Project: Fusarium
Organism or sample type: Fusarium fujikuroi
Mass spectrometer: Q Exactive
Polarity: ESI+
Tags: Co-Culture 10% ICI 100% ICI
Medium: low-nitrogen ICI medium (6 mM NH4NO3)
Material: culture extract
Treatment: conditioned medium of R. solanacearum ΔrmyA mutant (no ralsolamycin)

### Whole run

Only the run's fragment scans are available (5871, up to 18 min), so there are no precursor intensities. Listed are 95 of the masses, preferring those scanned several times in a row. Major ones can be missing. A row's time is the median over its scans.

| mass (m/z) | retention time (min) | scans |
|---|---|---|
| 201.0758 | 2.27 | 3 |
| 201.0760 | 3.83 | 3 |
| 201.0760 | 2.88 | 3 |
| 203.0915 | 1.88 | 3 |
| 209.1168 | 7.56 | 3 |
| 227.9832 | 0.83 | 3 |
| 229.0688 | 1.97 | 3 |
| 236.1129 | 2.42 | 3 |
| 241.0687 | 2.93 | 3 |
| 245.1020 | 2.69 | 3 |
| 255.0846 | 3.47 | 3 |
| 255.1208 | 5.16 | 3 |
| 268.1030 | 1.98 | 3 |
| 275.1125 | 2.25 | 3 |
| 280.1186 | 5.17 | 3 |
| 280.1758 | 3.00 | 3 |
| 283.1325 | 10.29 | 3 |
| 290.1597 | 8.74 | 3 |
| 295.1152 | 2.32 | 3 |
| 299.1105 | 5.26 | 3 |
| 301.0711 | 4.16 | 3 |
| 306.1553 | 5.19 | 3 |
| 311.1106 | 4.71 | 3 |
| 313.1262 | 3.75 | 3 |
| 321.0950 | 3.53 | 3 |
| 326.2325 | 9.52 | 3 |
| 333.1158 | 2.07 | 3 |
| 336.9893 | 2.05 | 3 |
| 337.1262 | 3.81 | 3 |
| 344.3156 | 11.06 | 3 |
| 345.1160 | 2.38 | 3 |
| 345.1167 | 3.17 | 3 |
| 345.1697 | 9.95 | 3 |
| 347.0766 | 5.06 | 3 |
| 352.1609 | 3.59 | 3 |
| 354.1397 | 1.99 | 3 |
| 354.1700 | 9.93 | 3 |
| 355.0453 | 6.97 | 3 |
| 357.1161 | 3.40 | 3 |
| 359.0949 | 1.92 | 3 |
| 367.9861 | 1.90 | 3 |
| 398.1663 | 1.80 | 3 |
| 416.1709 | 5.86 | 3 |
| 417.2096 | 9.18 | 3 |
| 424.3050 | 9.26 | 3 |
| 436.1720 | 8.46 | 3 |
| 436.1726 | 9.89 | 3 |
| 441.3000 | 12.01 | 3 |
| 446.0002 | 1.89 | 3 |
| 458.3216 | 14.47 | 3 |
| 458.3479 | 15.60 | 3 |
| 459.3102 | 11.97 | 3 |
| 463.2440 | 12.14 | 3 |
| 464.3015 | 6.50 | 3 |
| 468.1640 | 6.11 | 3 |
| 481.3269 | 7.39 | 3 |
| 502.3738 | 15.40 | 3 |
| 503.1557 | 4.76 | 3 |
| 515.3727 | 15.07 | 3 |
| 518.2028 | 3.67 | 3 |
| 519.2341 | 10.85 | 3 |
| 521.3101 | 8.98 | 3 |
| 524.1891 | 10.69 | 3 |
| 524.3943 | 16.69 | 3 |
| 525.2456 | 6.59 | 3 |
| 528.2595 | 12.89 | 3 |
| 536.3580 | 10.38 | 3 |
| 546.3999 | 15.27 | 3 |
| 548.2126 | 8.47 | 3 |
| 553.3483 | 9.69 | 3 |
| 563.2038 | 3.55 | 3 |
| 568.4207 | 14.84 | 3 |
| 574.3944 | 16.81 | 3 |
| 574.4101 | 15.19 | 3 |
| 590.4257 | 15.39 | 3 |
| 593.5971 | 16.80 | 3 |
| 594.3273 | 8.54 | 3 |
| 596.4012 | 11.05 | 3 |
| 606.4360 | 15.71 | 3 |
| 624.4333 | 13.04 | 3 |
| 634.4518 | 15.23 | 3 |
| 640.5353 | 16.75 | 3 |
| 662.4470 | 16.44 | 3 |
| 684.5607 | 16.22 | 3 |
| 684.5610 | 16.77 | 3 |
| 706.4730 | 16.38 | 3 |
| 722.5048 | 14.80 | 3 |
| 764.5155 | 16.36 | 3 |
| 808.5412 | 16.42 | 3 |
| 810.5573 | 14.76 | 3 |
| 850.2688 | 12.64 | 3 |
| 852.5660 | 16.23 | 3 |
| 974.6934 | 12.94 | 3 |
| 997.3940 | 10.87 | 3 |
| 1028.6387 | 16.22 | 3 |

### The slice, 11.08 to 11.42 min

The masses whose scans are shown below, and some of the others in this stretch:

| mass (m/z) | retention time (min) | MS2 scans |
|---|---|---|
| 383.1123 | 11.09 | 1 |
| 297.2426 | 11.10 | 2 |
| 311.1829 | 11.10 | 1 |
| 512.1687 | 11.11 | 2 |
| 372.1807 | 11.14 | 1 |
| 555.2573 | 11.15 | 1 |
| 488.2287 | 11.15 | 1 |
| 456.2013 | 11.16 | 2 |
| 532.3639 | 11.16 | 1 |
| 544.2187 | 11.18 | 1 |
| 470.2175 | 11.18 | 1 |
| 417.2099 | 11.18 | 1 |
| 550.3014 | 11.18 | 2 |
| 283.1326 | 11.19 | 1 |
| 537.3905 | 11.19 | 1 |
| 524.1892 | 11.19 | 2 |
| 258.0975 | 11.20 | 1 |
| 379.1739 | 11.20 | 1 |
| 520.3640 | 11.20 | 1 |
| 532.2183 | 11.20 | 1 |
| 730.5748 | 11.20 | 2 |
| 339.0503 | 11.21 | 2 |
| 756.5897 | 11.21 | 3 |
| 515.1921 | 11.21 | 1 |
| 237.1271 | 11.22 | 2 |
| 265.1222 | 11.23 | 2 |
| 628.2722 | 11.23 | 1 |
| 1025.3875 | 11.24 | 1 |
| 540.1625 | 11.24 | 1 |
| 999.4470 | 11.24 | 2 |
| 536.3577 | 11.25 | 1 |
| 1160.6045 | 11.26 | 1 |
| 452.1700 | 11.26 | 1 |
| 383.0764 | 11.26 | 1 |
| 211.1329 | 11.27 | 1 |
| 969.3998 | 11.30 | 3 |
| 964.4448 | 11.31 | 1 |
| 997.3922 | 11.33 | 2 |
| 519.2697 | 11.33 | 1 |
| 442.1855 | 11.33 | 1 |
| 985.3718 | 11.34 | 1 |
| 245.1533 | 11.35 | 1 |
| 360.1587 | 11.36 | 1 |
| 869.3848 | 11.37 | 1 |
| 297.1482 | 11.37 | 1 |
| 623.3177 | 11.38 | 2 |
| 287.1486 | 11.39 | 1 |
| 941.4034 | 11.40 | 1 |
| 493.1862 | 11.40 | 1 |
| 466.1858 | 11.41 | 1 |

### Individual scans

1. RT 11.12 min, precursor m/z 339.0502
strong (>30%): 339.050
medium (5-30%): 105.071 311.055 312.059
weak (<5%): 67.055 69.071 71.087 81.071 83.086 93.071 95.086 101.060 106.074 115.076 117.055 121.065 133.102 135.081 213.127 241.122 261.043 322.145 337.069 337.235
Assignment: The ion is C18H11O7+. Possibly formed in the source.
Peak assignments:
311.055 C17H11O6+
339.050 precursor

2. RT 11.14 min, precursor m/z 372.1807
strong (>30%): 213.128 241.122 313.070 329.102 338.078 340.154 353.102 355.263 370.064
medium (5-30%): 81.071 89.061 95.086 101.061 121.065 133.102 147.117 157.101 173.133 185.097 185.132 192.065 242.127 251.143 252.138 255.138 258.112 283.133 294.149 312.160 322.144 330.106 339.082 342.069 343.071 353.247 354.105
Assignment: The ion is C21H26NO5+.

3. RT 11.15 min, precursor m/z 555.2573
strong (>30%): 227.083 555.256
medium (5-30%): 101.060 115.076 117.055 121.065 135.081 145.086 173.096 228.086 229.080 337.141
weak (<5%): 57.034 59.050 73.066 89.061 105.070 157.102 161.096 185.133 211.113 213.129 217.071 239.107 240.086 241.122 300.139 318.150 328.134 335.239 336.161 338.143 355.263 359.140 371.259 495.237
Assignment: Ion C29H40NaO9+, likely [M+Na]+ of C29H40O9; structure open. This scan alone may not settle the call.
Peak assignments:
59.050 C3H7O+
73.066 C4H9O+
89.061 C4H9O2+
101.060 C5H9O2+
105.070 C8H9+
115.076 C6H11O2+
117.055 C5H9O3+
121.065 C8H9O+
135.081 C9H11O+
145.086 C7H13O3+
161.096 C11H13O+
173.096 C12H13O+
185.133 C14H17+
211.113 C15H15O+
213.129 C15H17O+
239.107 C16H15O2+
241.122 C16H17O2+
335.239 C24H31O+
371.259 C24H35O3+
495.237 C27H36NaO7+
555.256 precursor

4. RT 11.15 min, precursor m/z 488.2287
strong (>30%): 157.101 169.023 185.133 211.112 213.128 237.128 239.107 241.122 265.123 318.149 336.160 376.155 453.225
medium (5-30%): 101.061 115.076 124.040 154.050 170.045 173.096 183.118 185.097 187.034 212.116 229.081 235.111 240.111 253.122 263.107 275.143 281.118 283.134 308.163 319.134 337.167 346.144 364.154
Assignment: Ion C26H34NO8+, likely [M+H]+ of C26H33NO8; structure open.
Peak assignments:
101.061 C5H9O2+
115.076 C6H11O2+
124.040 C6H6NO2+
154.050 C7H8NO3+
157.101 C12H13+
170.045 C7H8NO4+
183.118 C14H15+
185.097 C13H13O+
185.133 C14H17+
211.112 C15H15O+
213.128 C15H17O+
237.128 C17H17O+
239.107 C16H15O2+
241.122 C16H17O2+
263.107 C18H15O2+
265.123 C18H17O2+
275.143 C20H19O+
281.118 C18H17O3+
283.134 C18H19O3+
308.163 C17H24O5+•
336.160 C21H22NO3+
337.167 C18H25O6+
346.144 C19H22O6+•
364.154 C19H24O7+•
376.155 C23H22NO4+

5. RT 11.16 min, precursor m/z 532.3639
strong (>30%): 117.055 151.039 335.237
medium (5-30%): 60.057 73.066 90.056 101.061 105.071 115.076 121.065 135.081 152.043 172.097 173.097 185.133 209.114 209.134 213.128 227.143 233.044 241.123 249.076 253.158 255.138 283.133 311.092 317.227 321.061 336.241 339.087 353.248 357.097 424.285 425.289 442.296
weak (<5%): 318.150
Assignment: By mass alone: 135.081 C9H11O+, 121.065 C8H9O+, 117.055 C5H9O3+, 115.076 C6H11O2+, 105.071 C8H9+, 101.061 C5H9O2+, 90.056 C3H8NO2+, 73.066 C4H9O+.

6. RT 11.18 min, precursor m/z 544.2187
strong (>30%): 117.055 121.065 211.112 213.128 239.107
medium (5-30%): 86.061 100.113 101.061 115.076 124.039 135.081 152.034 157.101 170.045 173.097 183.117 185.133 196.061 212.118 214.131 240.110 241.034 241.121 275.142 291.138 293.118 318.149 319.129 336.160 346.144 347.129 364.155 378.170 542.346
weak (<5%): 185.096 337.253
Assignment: Losses from the precursor: C6H12O6 to 364.155. By mass alone: 157.101 C12H13+, 121.065 C8H9O+, 117.055 C5H9O3+, 115.076 C6H11O2+, 101.061 C5H9O2+, 100.113 C6H14N+, 86.061 C4H8NO+.

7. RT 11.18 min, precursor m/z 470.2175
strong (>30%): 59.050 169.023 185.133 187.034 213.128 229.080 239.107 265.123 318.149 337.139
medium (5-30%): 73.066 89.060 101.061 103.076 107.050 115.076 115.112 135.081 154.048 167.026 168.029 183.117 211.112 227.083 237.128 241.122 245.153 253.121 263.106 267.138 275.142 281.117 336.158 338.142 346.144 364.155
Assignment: The ion is C26H32NO7+. Another ion of the same compound would help confirm this.
Peak assignments:
59.050 C3H7O+
73.066 C4H9O+
101.061 C5H9O2+
103.076 C5H11O2+
107.050 C7H7O+
115.076 C6H11O2+
115.112 C7H15O+
135.081 C9H11O+
168.029 C7H6NO4+
183.117 C14H15+
185.133 C14H17+
211.112 C15H15O+
213.128 C15H17O+
237.128 C17H17O+
239.107 C16H15O2+
241.122 C16H17O2+
245.153 C16H21O2+
265.123 C18H17O2+
267.138 C18H19O2+
281.117 C18H17O3+
318.149 C21H20NO2+
336.158 C18H24O6+•
364.155 C22H22NO4+

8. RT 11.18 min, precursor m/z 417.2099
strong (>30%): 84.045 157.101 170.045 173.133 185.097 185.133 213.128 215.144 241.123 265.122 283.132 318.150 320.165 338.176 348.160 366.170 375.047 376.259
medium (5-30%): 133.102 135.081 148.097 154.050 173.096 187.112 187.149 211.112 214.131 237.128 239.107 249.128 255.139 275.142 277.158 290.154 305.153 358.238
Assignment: Probably not a sample metabolite as such: calcium adduct ion, CaC18H37N2O4S+.

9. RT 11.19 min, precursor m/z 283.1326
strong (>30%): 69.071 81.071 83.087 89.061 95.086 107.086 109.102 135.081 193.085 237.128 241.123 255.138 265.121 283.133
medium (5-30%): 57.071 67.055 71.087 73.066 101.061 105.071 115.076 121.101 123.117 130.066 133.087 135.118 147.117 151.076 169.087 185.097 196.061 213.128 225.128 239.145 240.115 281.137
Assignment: The ion is C18H19O3+. Possibly formed in the source.
Peak assignments:
67.055 C5H7+
69.071 C5H9+
71.087 C5H11+
73.066 C4H9O+
81.071 C6H9+
83.087 C6H11+
95.086 C7H11+
101.061 C5H9O2+
105.071 C8H9+
107.086 C8H11+
109.102 C8H13+
115.076 C6H11O2+
121.101 C9H13+
135.081 C9H11O+
135.118 C10H15+
147.117 C11H15+
151.076 C9H11O2+
169.087 C9H13O3+
185.097 C13H13O+
213.128 C15H17O+
225.128 C16H17O+
237.128 C17H17O+
239.145 C17H19O+
240.115 C16H16O2+•
241.123 C16H17O2+
255.138 C17H19O2+
283.133 precursor

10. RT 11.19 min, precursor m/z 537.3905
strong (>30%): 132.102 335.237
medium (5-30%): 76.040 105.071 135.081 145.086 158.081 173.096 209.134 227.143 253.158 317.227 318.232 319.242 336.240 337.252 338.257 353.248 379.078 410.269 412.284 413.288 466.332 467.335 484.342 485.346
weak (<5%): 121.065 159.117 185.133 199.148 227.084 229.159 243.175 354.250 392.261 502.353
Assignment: Ion C30H53N2O6+, likely [M+NH4]+ of C30H49NO6; structure open.

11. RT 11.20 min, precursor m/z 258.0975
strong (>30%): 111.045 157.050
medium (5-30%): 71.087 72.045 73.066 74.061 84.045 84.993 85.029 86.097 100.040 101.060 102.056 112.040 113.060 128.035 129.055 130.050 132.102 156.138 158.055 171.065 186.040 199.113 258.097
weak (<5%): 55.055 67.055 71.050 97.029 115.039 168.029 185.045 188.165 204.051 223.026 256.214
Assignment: Losses from the precursor: C5H7NO3 to 129.055, C6H10O4 to 112.040. Candidate ion formulas, none certain: C11H16NO6+, score 0.84. The first would be C11H15NO6 as [M+H]+. Under C11H16NO6+: assigned product ions: 204.051 C7H10NO6+, 186.040 C7H8NO5+, 185.045 C8H9O5+, 171.065 C8H11O4+, 157.050 C7H9O4+, 130.050 C5H8NO3+, 129.055 C6H9O3+, 128.035 C5H6NO3+, 113.060 C6H9O2+, 112.040 C5H6NO2+, 111.045 C6H7O2+, 102.056 C4H8NO2+, 101.060 C5H9O2+, 100.040 C4H6NO2+, 97.029 C5H5O2+, 86.097 C5H12N+, 85.029 C4H5O2+, 84.993 C3HO3+, 84.045 C4H6NO+, 74.061 C3H8NO+, 73.066 C4H9O+, 72.045 C3H6NO+, 71.087 C5H11+, 67.055 C5H7+.

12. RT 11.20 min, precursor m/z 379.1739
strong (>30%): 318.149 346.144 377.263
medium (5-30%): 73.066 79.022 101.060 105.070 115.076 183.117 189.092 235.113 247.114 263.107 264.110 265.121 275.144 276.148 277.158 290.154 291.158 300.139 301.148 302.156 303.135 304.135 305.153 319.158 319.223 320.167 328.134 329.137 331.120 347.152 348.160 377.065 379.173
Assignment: Reads as metal adduct ion.

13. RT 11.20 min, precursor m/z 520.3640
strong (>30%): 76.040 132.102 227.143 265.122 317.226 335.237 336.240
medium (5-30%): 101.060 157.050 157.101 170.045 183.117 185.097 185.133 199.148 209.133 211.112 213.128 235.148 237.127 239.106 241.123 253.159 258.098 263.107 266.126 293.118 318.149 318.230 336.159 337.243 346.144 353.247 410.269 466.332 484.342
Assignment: Best ion formula, uncertain: C30H50NO6+. Another ion of the same compound would help confirm this.
Peak assignments:
76.040 C2H6NO2+
101.060 C5H9O2+
132.102 C6H14NO2+
157.050 C7H9O4+
157.101 C12H13+
170.045 C7H8NO4+
183.117 C14H15+
185.097 C13H13O+
185.133 C14H17+
199.148 C15H19+
209.133 C16H17+
211.112 C15H15O+
213.128 C15H17O+
227.143 C16H19O+
235.148 C18H19+
237.127 C17H17O+
241.123 C16H17O2+
253.159 C18H21O+
258.098 C11H16NO6+
263.107 C18H15O2+
265.122 C18H17O2+
336.159 C18H24O6+•
466.332 C30H44NO3+
484.342 C30H46NO4+

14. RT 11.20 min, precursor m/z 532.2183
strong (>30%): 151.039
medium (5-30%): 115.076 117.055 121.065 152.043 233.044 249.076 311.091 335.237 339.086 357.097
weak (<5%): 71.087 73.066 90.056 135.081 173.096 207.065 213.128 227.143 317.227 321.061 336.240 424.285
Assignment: Candidate ion formulas, none certain: C27H34NO10+, score 0.65. Under C27H34NO10+: assigned ions: 357.097 C19H17O7+, 339.086 C19H15O6+, 335.237 C24H31O+, 321.061 C15H13O8+, 311.091 C18H15O5+, 249.076 C13H13O5+, 233.044 C12H9O5+, 151.039 C8H7O3+, 121.065 C8H9O+, 117.055 C5H9O3+, 115.076 C6H11O2+.

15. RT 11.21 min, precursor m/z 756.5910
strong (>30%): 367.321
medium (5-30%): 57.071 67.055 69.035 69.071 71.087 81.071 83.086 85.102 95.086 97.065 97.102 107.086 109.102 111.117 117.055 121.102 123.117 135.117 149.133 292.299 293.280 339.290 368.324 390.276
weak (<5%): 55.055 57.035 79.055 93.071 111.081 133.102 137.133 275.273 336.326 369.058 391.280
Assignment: The ion is C43H83NO7P+. Class: Glycerophospholipids.
Peak assignments:
55.055 C4H7+
57.035 C3H5O+
57.071 C4H9+
67.055 C5H7+
69.035 C4H5O+
69.071 C5H9+
71.087 C5H11+
79.055 C6H7+
81.071 C6H9+
83.086 C6H11+
85.102 C6H13+
93.071 C7H9+
95.086 C7H11+
97.065 C6H9O+
97.102 C7H13+
107.086 C8H11+
109.102 C8H13+
111.117 C8H15+
117.055 C5H9O3+
121.102 C9H13+
123.117 C9H15+
135.117 C10H15+
149.133 C11H17+
275.273 C20H35+
339.290 C21H39O3+
367.321 C23H43O3+
390.276 C24H38O4+•

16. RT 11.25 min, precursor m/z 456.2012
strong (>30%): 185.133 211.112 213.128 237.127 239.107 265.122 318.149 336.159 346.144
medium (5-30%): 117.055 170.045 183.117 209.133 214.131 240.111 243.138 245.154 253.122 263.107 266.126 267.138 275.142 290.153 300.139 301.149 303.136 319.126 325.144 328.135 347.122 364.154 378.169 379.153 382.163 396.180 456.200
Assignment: Ion C25H30NO7+, likely [M+H]+ of C25H29NO7; structure open.
Peak assignments:
117.055 C5H9O3+
170.045 C7H8NO4+
183.117 C14H15+
185.133 C14H17+
209.133 C16H17+
211.112 C15H15O+
213.128 C15H17O+
237.127 C17H17O+
239.107 C16H15O2+
243.138 C16H19O2+
245.154 C16H21O2+
253.122 C17H17O2+
263.107 C18H15O2+
265.122 C18H17O2+
267.138 C18H19O2+
290.153 C17H22O4+•
318.149 C21H20NO2+
325.144 C20H21O4+
328.135 C22H18NO2+
336.159 C21H22NO3+
346.144 C22H20NO3+
364.154 C22H22NO4+
378.169 C20H26O7+•
456.200 precursor

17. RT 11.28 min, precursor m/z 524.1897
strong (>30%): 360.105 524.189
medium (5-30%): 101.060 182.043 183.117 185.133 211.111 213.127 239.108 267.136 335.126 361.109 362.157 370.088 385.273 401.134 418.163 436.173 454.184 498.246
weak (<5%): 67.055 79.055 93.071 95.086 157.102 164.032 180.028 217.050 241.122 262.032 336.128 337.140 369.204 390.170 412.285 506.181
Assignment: Ion C26H31NNaO9+, likely [M+Na]+ of C26H31NO9; structure open. Another ion of the same compound would help confirm this.
Peak assignments:
67.055 C5H7+
79.055 C6H7+
93.071 C7H9+
95.086 C7H11+
101.060 C5H9O2+
157.102 C12H13+
164.032 C6H7NNaO3+
180.028 C6H7NNaO4+
182.043 C6H9NNaO4+
183.117 C14H15+
185.133 C14H17+
213.127 C15H17O+
217.050 C12H9O4+
239.108 C16H15O2+
241.122 C14H18NaO2+
267.136 C16H20NaO2+
335.126 C19H20NaO4+
360.105 C16H19NNaO7+
362.157 C17H25NNaO6+
418.163 C23H25NNaO5+
454.184 C23H29NNaO7+
506.181 C26H29NNaO8+
524.189 precursor

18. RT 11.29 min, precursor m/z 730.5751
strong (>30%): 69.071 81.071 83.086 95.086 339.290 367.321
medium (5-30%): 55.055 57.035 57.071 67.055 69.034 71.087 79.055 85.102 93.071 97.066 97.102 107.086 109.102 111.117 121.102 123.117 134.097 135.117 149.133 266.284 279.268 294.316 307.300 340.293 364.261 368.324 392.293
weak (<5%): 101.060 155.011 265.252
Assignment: The ion is C41H81NO7P+. Class: Glycerophospholipids.
Peak assignments:
55.055 C4H7+
57.035 C3H5O+
57.071 C4H9+
67.055 C5H7+
69.034 C4H5O+
69.071 C5H9+
71.087 C5H11+
79.055 C6H7+
81.071 C6H9+
83.086 C6H11+
85.102 C6H13+
93.071 C7H9+
95.086 C7H11+
97.066 C6H9O+
97.102 C7H13+
101.060 C5H9O2+
107.086 C8H11+
109.102 C8H13+
111.117 C8H15+
121.102 C9H13+
123.117 C9H15+
134.097 C9H12N+
135.117 C10H15+
149.133 C11H17+
155.011 C3H8O5P+
265.252 C18H33O+
279.268 C19H35O+
294.316 C20H40N+
307.300 C21H39O+
339.290 C21H39O3+
364.261 C18H39NO4P+
367.321 C23H43O3+
392.293 C20H43NO4P+

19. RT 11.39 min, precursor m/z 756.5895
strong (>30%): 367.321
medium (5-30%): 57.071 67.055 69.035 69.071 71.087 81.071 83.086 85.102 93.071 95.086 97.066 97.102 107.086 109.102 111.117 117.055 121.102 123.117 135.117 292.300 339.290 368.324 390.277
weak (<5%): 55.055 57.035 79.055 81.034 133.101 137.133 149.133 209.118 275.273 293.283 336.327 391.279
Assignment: Ion C43H83NO7P+, likely [M+H]+ of C43H82NO7P; structure open. Class: Glycerophospholipids.
Peak assignments:
57.035 C3H5O+
57.071 C4H9+
67.055 C5H7+
69.035 C4H5O+
69.071 C5H9+
71.087 C5H11+
79.055 C6H7+
81.071 C6H9+
83.086 C6H11+
85.102 C6H13+
93.071 C7H9+
95.086 C7H11+
97.066 C6H9O+
97.102 C7H13+
107.086 C8H11+
109.102 C8H13+
111.117 C8H15+
117.055 C5H9O3+
121.102 C9H13+
123.117 C9H15+
135.117 C10H15+
149.133 C11H17+
292.300 C20H38N+
339.290 C21H39O3+
367.321 C23H43O3+
390.277 C20H41NO4P+

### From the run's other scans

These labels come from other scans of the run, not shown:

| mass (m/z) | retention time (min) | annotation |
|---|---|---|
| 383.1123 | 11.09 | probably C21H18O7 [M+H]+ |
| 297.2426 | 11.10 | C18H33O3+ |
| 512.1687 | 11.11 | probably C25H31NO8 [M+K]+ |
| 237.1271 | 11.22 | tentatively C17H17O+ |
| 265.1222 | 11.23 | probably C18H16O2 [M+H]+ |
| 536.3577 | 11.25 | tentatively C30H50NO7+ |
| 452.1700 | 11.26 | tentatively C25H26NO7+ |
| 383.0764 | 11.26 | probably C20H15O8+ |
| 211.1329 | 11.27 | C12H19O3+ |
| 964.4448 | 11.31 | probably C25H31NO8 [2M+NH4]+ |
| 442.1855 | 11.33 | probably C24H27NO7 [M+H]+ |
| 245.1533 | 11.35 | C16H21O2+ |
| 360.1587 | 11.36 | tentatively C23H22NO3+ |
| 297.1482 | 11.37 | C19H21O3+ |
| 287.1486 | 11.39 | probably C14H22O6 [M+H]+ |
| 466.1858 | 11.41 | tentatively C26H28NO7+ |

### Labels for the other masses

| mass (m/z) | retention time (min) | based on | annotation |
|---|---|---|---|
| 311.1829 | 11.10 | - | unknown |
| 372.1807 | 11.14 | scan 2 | probably C21H26NO5+ |
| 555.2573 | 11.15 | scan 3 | probably C29H40O9 [M+Na]+ |
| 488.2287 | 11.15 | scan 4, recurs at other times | probably C26H33NO8 [M+H]+ (perhaps background, or a peak's tail) |
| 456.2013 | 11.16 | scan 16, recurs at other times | probably C25H29NO7 [M+H]+ (perhaps background, or a peak's tail) |
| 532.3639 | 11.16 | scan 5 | unknown |
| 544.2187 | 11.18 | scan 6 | unknown |
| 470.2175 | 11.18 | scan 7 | probably C26H32NO7+ |
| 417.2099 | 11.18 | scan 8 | probably a calcium adduct ion |
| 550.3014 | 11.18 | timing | probably [M+NH4]+ of the molecule that gives 555.2573 (C29H40O9) |
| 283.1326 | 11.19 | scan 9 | C18H19O3+ |
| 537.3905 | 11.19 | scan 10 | probably C30H49NO6 [M+NH4]+ |
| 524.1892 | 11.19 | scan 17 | probably C26H31NO9 [M+Na]+ |
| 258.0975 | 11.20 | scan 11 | unknown |
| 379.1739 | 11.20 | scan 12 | probably a metal adduct ion |
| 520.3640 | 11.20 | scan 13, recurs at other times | tentatively C30H50NO6+ (perhaps background, or a peak's tail) |
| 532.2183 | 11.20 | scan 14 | unknown |
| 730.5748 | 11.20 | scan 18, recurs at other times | C41H81NO7P+ (perhaps background, or a peak's tail) |
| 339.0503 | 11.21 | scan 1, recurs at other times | probably C18H11O7+ (perhaps background, or a peak's tail) |
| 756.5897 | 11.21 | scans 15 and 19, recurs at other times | probably C43H82NO7P [M+H]+ (perhaps background, or a peak's tail) |
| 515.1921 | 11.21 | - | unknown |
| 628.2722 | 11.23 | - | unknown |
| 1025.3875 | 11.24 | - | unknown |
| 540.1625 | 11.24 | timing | probably [M+K]+ of the molecule that gives 524.1892 (C26H31NO9) |
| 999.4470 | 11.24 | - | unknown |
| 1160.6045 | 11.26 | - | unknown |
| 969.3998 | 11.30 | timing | probably [2M+Na]+ of the molecule that gives 964.4448 (C25H31NO8) |
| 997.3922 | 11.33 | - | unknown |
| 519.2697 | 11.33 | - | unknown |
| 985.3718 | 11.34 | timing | probably [2M+K]+ of the molecule that gives 964.4448 (C25H31NO8) |
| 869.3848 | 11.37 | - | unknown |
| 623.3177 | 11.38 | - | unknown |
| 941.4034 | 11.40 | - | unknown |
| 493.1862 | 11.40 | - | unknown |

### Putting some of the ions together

- At 11.15 min, 2 masses probably come from one molecule, C29H40O9: 555.2573 [M+Na]+ and 550.3014 [M+NH4]+.
- At 11.19 min, 2 masses probably come from one molecule, C26H31NO9: 524.1892 [M+Na]+ and 540.1625 [M+K]+.
- At 11.31 min, 3 masses probably come from one molecule, C25H31NO8: 964.4448 [2M+NH4]+, 969.3998 [2M+Na]+ and 985.3718 [2M+K]+.